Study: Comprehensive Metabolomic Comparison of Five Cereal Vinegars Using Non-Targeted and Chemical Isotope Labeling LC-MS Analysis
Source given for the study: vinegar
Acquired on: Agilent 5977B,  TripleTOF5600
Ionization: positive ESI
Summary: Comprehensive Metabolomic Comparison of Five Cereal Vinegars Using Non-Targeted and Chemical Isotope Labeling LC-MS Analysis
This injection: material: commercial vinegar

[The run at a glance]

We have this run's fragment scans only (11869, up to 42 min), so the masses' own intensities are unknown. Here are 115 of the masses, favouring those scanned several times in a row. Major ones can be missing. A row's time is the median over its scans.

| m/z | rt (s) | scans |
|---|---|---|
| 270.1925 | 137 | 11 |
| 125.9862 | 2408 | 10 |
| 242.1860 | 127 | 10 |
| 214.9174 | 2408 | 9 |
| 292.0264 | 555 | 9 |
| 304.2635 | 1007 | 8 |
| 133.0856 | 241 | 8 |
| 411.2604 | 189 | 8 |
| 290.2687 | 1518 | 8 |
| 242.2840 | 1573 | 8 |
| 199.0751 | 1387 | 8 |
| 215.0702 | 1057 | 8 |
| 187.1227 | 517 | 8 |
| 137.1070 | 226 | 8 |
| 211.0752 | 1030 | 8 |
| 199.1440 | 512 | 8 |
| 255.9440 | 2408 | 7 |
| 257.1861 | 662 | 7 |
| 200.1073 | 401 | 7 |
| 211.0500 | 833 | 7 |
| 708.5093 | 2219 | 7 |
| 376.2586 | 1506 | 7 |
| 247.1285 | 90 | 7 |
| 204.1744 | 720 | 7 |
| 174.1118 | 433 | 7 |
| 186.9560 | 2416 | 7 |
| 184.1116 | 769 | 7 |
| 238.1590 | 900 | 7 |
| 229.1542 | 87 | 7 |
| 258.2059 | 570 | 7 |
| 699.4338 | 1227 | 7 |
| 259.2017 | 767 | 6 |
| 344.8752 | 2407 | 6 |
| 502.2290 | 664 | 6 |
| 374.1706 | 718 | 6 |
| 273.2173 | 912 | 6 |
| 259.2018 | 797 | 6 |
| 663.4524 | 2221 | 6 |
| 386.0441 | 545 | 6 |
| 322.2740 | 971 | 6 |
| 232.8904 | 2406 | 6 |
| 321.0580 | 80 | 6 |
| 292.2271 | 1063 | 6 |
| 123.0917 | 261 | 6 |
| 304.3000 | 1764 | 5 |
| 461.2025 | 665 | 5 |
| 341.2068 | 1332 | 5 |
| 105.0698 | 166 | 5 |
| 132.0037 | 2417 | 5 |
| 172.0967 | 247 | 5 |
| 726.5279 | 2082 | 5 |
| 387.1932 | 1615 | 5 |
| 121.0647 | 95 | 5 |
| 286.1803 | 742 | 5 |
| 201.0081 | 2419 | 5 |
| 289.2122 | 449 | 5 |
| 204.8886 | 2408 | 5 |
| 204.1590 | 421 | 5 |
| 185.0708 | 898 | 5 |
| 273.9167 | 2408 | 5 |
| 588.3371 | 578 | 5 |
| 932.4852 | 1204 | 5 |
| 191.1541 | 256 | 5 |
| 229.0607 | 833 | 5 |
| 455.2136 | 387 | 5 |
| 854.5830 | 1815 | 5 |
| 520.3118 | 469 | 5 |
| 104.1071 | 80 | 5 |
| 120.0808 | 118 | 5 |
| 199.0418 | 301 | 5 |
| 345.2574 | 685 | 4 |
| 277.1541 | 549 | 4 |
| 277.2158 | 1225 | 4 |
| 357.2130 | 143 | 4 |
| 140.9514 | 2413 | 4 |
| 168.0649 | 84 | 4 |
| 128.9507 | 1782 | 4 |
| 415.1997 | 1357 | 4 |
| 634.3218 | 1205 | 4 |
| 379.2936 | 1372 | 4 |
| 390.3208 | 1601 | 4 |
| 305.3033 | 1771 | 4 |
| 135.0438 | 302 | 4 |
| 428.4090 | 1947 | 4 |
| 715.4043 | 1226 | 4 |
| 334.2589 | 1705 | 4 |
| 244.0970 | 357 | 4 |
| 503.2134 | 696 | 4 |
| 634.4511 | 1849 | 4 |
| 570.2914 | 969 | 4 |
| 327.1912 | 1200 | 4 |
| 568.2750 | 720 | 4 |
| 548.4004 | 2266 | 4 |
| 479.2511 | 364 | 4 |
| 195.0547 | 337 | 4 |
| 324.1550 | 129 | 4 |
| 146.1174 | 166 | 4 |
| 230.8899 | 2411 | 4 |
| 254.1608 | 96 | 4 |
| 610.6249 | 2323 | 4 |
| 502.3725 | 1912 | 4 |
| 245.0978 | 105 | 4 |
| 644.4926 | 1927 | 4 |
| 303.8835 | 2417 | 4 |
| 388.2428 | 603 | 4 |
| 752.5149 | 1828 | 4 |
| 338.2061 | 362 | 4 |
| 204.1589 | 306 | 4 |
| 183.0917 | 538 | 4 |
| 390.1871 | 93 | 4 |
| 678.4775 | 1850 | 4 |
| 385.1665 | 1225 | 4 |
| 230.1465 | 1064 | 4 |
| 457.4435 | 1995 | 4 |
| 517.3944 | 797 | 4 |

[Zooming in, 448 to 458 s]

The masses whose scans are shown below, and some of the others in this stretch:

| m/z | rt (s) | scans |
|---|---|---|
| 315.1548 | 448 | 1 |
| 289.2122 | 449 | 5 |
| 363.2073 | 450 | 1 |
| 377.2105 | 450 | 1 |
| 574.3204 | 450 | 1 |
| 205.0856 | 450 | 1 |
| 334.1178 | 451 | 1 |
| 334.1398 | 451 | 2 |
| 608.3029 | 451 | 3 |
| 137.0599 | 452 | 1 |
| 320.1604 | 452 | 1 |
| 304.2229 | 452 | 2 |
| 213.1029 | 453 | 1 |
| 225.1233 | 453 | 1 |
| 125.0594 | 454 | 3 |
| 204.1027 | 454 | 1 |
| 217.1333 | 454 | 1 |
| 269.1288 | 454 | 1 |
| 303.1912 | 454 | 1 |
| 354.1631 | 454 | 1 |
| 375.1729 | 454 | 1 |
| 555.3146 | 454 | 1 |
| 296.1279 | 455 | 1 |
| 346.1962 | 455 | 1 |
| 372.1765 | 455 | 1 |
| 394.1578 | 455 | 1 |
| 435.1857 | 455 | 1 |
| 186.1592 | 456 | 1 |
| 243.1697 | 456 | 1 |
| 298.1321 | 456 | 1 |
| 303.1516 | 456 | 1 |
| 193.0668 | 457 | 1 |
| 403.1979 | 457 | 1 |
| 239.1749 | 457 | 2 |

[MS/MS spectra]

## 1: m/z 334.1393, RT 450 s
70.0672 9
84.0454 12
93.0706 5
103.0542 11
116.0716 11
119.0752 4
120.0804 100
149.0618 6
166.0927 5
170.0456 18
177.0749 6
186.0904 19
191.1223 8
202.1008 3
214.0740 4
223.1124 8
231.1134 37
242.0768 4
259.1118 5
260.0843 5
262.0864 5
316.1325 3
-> Ion formula C16H20N3O5+; adduct and structure open.
Assigned peaks:
242.0768: C9H12N3O5+ loss of C7H8
231.1134: C13H15N2O2+
186.0904: C12H12NO+
177.0749: C7H13O5+
170.0456: C7H8NO4+
120.0804: C8H10N+
116.0716: C5H10NO2+
103.0542: C8H7+
93.0706: C7H9+
84.0454: C4H6NO+

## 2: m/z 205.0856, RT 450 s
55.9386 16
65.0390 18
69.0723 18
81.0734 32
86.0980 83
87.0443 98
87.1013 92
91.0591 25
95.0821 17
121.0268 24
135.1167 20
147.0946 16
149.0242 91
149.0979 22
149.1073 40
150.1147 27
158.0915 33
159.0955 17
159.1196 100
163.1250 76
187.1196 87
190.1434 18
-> Losses from the precursor: C4H8 to 149.0242. Small ions: 87.0443 C4H7O2+, 65.0390 C5H5+. No formula scored well. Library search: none.

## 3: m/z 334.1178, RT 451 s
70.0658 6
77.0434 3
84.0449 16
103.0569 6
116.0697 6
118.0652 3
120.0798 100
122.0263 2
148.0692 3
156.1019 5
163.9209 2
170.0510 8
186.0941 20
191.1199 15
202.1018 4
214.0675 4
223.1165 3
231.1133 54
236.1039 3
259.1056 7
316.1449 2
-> Small ions: 116.0697 C5H10NO2+, 84.0449 C4H6NO+, 70.0658 C4H8N+. Possible markers: 84.0449 (glutamate or glutamine fragment). No formula scored well. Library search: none.

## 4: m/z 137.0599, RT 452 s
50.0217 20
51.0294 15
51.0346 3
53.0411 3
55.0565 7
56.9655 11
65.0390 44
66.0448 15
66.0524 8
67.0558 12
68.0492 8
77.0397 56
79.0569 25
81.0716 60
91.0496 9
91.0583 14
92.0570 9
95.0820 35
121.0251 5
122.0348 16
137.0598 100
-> Likely formula C8H8O2 ([M+H]+, ion C8H9O2+).

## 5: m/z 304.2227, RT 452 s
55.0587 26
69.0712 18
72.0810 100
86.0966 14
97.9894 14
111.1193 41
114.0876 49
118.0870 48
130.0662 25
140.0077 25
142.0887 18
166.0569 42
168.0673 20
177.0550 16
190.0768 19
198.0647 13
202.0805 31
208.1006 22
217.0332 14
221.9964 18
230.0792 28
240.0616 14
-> Small ions: 118.0870 C5H12NO2+, 86.0966 C5H12N+, 72.0810 C4H10N+, 69.0712 C5H9+. No formula scored well. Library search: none.

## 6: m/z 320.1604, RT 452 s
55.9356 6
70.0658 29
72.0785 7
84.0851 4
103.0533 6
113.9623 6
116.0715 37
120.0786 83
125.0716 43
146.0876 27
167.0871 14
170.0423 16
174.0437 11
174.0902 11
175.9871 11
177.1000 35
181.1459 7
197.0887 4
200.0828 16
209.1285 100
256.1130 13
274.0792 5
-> Candidate ion formulas, none certain: C16H22N3O4+, score 0.53. Top candidate: [M+H]+ of C16H21N3O4. If C16H22N3O4+: fragment formulas: 209.1285 C11H17N2O2+, 200.0828 C11H10N3O+, 174.0902 C11H12NO+, 125.0716 C6H9N2O+, 116.0715 C5H10NO2+, 103.0533 C8H7+, 70.0658 C4H8N+. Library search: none.

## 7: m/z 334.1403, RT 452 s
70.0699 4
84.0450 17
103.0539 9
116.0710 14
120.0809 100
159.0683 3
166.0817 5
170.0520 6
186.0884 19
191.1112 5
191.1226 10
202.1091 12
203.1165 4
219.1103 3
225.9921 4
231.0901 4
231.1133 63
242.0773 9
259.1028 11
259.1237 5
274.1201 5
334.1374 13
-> Ion formula C16H20N3O5+; adduct and structure open.
Assigned peaks:
334.1374: C16H20N3O5+ (precursor)
242.0773: C9H12N3O5+ loss of C7H8
231.1133: C13H15N2O2+
203.1165: C12H15N2O+
202.1091: C9H16NO4+
186.0884: C7H12N3O3+
166.0817: C4H12N3O4+
120.0809: C8H10N+
116.0710: C5H10NO2+
103.0539: C8H7+
84.0450: C4H6NO+

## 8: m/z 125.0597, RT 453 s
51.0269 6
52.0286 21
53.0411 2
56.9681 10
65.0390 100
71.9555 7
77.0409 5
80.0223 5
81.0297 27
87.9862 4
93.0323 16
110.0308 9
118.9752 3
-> [M+H]+ of C7H8O2, probably Guaiacol, COc1ccccc1O.
Candidates for C7H8O2 [M+H]+, with the chance of each:
Guaiacol, COc1ccccc1O: 0.75
4-methoxycyclohexa-2,4-dien-1-one, COC1=CCC(=O)C=C1: 0.08
methyl cyclopenta-1,4-diene-1-carboxylate, COC(=O)C1=CCC=C1: 0.04
5-methoxycyclohexa-2,4-dien-1-one, COC1=CC=CC(=O)C1: 0.04
not listed: 0.09
Assigned peaks:
93.0323: C6H5O+ loss of CH4O
65.0390: C5H5+ loss of C2H4O2

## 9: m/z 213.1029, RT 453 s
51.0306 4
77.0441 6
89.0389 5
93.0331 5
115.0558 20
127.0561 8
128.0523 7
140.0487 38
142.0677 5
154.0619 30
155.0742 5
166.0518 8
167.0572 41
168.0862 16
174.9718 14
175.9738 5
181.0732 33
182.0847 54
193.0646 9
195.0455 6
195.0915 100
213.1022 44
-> Best ion formula, uncertain: C13H13N2O+. The call may need more than this one scan.
Candidates for C13H12N2O [M+H]+, with the chance of each:
Cordysinin C, CC(O)c1nccc2c1[nH]c1ccccc12: 0.26
2-(9H-beta-Carbolin-1-yl)ethanol, OCCc1nccc2c1[nH]c1ccccc12: 0.04
2-(1H-perimidin-2-yl)ethanol, OCCC1=Nc2cccc3cccc(c23)N1: 0.03
1-(1H-perimidin-2-yl)ethanol, CC(O)C1=Nc2cccc3cccc(c23)N1: 0.03
not listed: 0.64
Assigned peaks:
213.1022: C13H13N2O+ (precursor)
195.0915: C13H11N2+ loss of H2O
140.0487: C10H6N+ loss of C3H7NO
93.0331: C6H5O+
89.0389: C7H5+

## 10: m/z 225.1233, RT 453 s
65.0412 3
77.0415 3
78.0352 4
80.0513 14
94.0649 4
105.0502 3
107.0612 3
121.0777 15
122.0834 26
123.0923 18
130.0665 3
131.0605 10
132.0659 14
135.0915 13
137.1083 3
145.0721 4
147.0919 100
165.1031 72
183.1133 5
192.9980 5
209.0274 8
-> Likely formula C11H16N2O3 ([M+H]+, ion C11H17N2O3+).
Assigned peaks:
183.1133: C9H15N2O2+ loss of C2H2O
165.1031: C9H13N2O+ loss of C2H4O2
147.0919: C9H11N2+ loss of C2H6O3
135.0915: C8H11N2+ loss of C3H6O3
132.0659: C5H10NO3+ loss of C6H7N
131.0605: C8H7N2+
123.0923: C7H11N2+

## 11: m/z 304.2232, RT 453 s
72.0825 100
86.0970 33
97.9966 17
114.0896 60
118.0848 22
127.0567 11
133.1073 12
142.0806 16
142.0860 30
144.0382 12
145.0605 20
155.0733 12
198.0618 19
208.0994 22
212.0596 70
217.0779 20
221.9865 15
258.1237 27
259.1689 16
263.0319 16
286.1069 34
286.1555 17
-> Small ions: 145.0605 C5H9N2O3+, 86.0970 C5H12N+. Possible markers: 86.0970 (leucine or isoleucine immonium). No formula scored well. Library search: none.

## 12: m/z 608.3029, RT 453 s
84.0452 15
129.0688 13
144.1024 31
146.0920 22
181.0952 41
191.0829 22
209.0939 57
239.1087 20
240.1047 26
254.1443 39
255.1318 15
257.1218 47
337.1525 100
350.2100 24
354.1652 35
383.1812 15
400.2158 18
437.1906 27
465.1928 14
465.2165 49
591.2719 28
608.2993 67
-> Small ions: 84.0452 C4H6NO+. No formula scored well. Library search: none.

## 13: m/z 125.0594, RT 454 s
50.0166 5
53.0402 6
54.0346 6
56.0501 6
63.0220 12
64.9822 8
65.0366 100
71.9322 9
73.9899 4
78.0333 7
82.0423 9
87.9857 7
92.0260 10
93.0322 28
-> Ion formula C7H9O2+; adduct and structure open. A better scan would help confirm this. Some main peaks are unassigned, so the spectrum may be mixed.

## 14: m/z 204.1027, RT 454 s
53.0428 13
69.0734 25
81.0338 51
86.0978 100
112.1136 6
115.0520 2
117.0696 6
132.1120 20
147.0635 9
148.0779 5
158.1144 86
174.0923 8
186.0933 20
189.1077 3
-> Losses from the precursor: H2O to 186.0933. Small ions: 132.1120 C5H14N3O+, 117.0696 C9H9+, 86.0978 C5H12N+. Possible markers: 86.0978 (leucine or isoleucine immonium). No formula scored well. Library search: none.

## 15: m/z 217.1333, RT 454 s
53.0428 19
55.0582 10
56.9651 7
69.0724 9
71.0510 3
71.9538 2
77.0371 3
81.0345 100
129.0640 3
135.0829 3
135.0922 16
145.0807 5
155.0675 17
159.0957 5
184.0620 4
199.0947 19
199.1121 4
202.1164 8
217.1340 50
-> Small ions: 81.0345 C5H5O+. Candidate ion formulas, none certain: C13H17N2O+, score 0.14. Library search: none.

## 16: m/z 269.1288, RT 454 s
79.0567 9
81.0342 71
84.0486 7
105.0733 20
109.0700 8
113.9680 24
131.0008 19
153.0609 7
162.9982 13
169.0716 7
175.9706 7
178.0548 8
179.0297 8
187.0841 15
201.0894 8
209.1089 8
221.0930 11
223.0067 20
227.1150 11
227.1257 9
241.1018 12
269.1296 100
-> Best ion formula, uncertain: C16H17N2O2+.

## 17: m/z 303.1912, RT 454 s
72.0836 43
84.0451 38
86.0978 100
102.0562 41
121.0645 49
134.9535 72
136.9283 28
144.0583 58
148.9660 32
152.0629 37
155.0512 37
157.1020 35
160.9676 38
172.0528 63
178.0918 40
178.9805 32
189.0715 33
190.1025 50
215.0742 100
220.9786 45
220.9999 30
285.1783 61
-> Small ions: 157.1020 C12H13+, 102.0562 C4H8NO2+, 86.0978 C5H12N+, 84.0451 C4H6NO+. Possible markers: 86.0978 (leucine or isoleucine immonium), 84.0451 (glutamate or glutamine fragment). No formula scored well. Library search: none.

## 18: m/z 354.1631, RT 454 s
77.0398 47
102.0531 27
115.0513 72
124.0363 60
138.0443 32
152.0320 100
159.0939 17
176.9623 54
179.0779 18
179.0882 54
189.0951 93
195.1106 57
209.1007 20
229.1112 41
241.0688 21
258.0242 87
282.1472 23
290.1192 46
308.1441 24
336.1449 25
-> Best ion formula, uncertain: C16H24N3O6+. This ion alone may not settle the call.
Assigned peaks:
115.0513: C4H7N2O2+
77.0398: C6H5+

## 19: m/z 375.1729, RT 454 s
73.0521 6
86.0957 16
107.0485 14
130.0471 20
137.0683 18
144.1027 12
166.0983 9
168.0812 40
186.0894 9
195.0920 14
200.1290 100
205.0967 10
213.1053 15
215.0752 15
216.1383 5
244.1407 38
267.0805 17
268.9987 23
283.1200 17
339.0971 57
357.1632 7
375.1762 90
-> Small ions: 144.1027 C7H14NO2+, 86.0957 C5H12N+. Possible markers: 86.0957 (leucine or isoleucine immonium). No formula scored well. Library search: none.

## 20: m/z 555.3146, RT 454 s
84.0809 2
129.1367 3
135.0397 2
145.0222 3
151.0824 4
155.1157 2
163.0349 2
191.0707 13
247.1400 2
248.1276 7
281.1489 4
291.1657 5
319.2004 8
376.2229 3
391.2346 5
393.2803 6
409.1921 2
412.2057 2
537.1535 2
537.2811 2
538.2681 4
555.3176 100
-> Small ions: 84.0809 C5H10N+. Possible markers: 84.0809 (lysine or pipecolate immonium). No formula scored well. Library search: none.

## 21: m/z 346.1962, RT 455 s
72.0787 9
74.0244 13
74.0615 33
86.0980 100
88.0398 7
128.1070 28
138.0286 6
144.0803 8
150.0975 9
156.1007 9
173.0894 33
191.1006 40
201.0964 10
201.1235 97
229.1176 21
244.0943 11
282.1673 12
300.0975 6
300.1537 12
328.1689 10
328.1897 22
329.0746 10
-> Losses from the precursor: C2H6O to 300.1537. Small ions: 88.0398 C3H6NO2+, 74.0244 C2H4NO2+. No formula scored well. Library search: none.

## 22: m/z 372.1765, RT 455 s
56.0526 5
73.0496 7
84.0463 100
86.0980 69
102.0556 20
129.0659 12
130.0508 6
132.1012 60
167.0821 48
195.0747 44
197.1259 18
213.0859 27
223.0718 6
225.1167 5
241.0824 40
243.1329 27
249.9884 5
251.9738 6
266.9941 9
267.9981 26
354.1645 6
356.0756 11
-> Ion formula C16H26N3O7+; adduct and structure open.
Candidates for C16H27N3O8 [M+H-H2O]+, with the chance of each:
Glu-Glu-Leu, CC(C)CC(NC(=O)C(CCC(=O)O)NC(=O)C(N)CCC(=O)O)C(=O)O: 0.10
Glu-Glu-Ile, CCC(C)C(NC(=O)C(CCC(=O)O)NC(=O)C(N)CCC(=O)O)C(=O)O: 0.04
not listed: 0.86
Assigned peaks:
354.1645: C16H24N3O6+ loss of H2O
243.1329: C11H19N2O4+
241.0824: C10H13N2O5+
223.0718: C10H11N2O4+
213.0859: C9H13N2O4+
167.0821: C8H11N2O2+
132.1012: C6H14NO2+
130.0508: C5H8NO3+
129.0659: C5H9N2O2+
102.0556: C4H8NO2+

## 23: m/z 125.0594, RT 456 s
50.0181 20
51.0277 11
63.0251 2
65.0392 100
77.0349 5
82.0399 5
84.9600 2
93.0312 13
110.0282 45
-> [M+H]+ of C7H8O2, probably Guaiacol, COc1ccccc1O.
Candidates for C7H8O2 [M+H]+, with the chance of each:
Guaiacol, COc1ccccc1O: 0.76
4-methoxycyclohexa-2,4-dien-1-one, COC1=CCC(=O)C=C1: 0.08
methyl cyclopenta-1,4-diene-1-carboxylate, COC(=O)C1=CCC=C1: 0.04
5-methoxycyclohexa-2,4-dien-1-one, COC1=CC=CC(=O)C1: 0.04
not listed: 0.08
Assigned peaks:
65.0392: C5H5+ loss of C2H4O2

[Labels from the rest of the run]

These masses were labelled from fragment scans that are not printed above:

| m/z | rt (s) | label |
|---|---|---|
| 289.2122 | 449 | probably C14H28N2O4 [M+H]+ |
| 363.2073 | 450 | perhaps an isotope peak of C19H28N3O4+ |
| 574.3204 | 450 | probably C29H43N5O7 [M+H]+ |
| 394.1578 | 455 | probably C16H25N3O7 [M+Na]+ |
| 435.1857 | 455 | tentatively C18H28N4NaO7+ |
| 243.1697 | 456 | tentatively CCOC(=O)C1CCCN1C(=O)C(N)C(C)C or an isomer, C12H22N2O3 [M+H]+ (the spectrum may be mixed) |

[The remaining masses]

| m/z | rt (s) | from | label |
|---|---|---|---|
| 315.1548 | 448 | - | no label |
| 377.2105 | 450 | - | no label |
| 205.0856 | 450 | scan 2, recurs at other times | no label (perhaps background, or a peak's tail) |
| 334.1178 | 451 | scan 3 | no label |
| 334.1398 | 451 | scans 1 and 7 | C16H20N3O5+ |
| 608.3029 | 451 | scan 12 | no label |
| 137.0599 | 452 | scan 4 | probably C8H8O2 [M+H]+ |
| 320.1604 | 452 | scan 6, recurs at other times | no label (perhaps background, or a peak's tail) |
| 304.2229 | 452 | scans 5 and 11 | no label |
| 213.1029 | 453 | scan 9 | tentatively C13H13N2O+ |
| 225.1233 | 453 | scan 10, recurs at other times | probably C11H16N2O3 [M+H]+ (perhaps background, or a peak's tail) |
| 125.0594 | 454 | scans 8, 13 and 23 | likely Guaiacol, C7H8O2 [M+H]+ |
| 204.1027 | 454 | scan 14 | no label |
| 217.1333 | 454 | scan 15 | no label |
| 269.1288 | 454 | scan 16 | tentatively C16H17N2O2+ |
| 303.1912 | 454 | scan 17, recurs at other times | no label (perhaps background, or a peak's tail) |
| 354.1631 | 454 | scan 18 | tentatively C16H24N3O6+ |
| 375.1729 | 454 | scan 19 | no label |
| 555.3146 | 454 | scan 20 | no label |
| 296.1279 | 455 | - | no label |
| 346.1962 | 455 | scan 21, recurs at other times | no label (perhaps background, or a peak's tail) |
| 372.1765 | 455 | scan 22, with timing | probably [M+H]+ of the molecule that gives 394.1578 (C16H25N3O7) |
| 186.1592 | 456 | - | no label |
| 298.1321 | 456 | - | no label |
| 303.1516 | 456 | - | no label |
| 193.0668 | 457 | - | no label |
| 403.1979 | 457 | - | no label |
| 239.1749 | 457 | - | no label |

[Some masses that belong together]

- At 455 s, 2 masses probably come from one molecule, C16H25N3O7: 394.1578 [M+Na]+ and 372.1765 [M+H]+.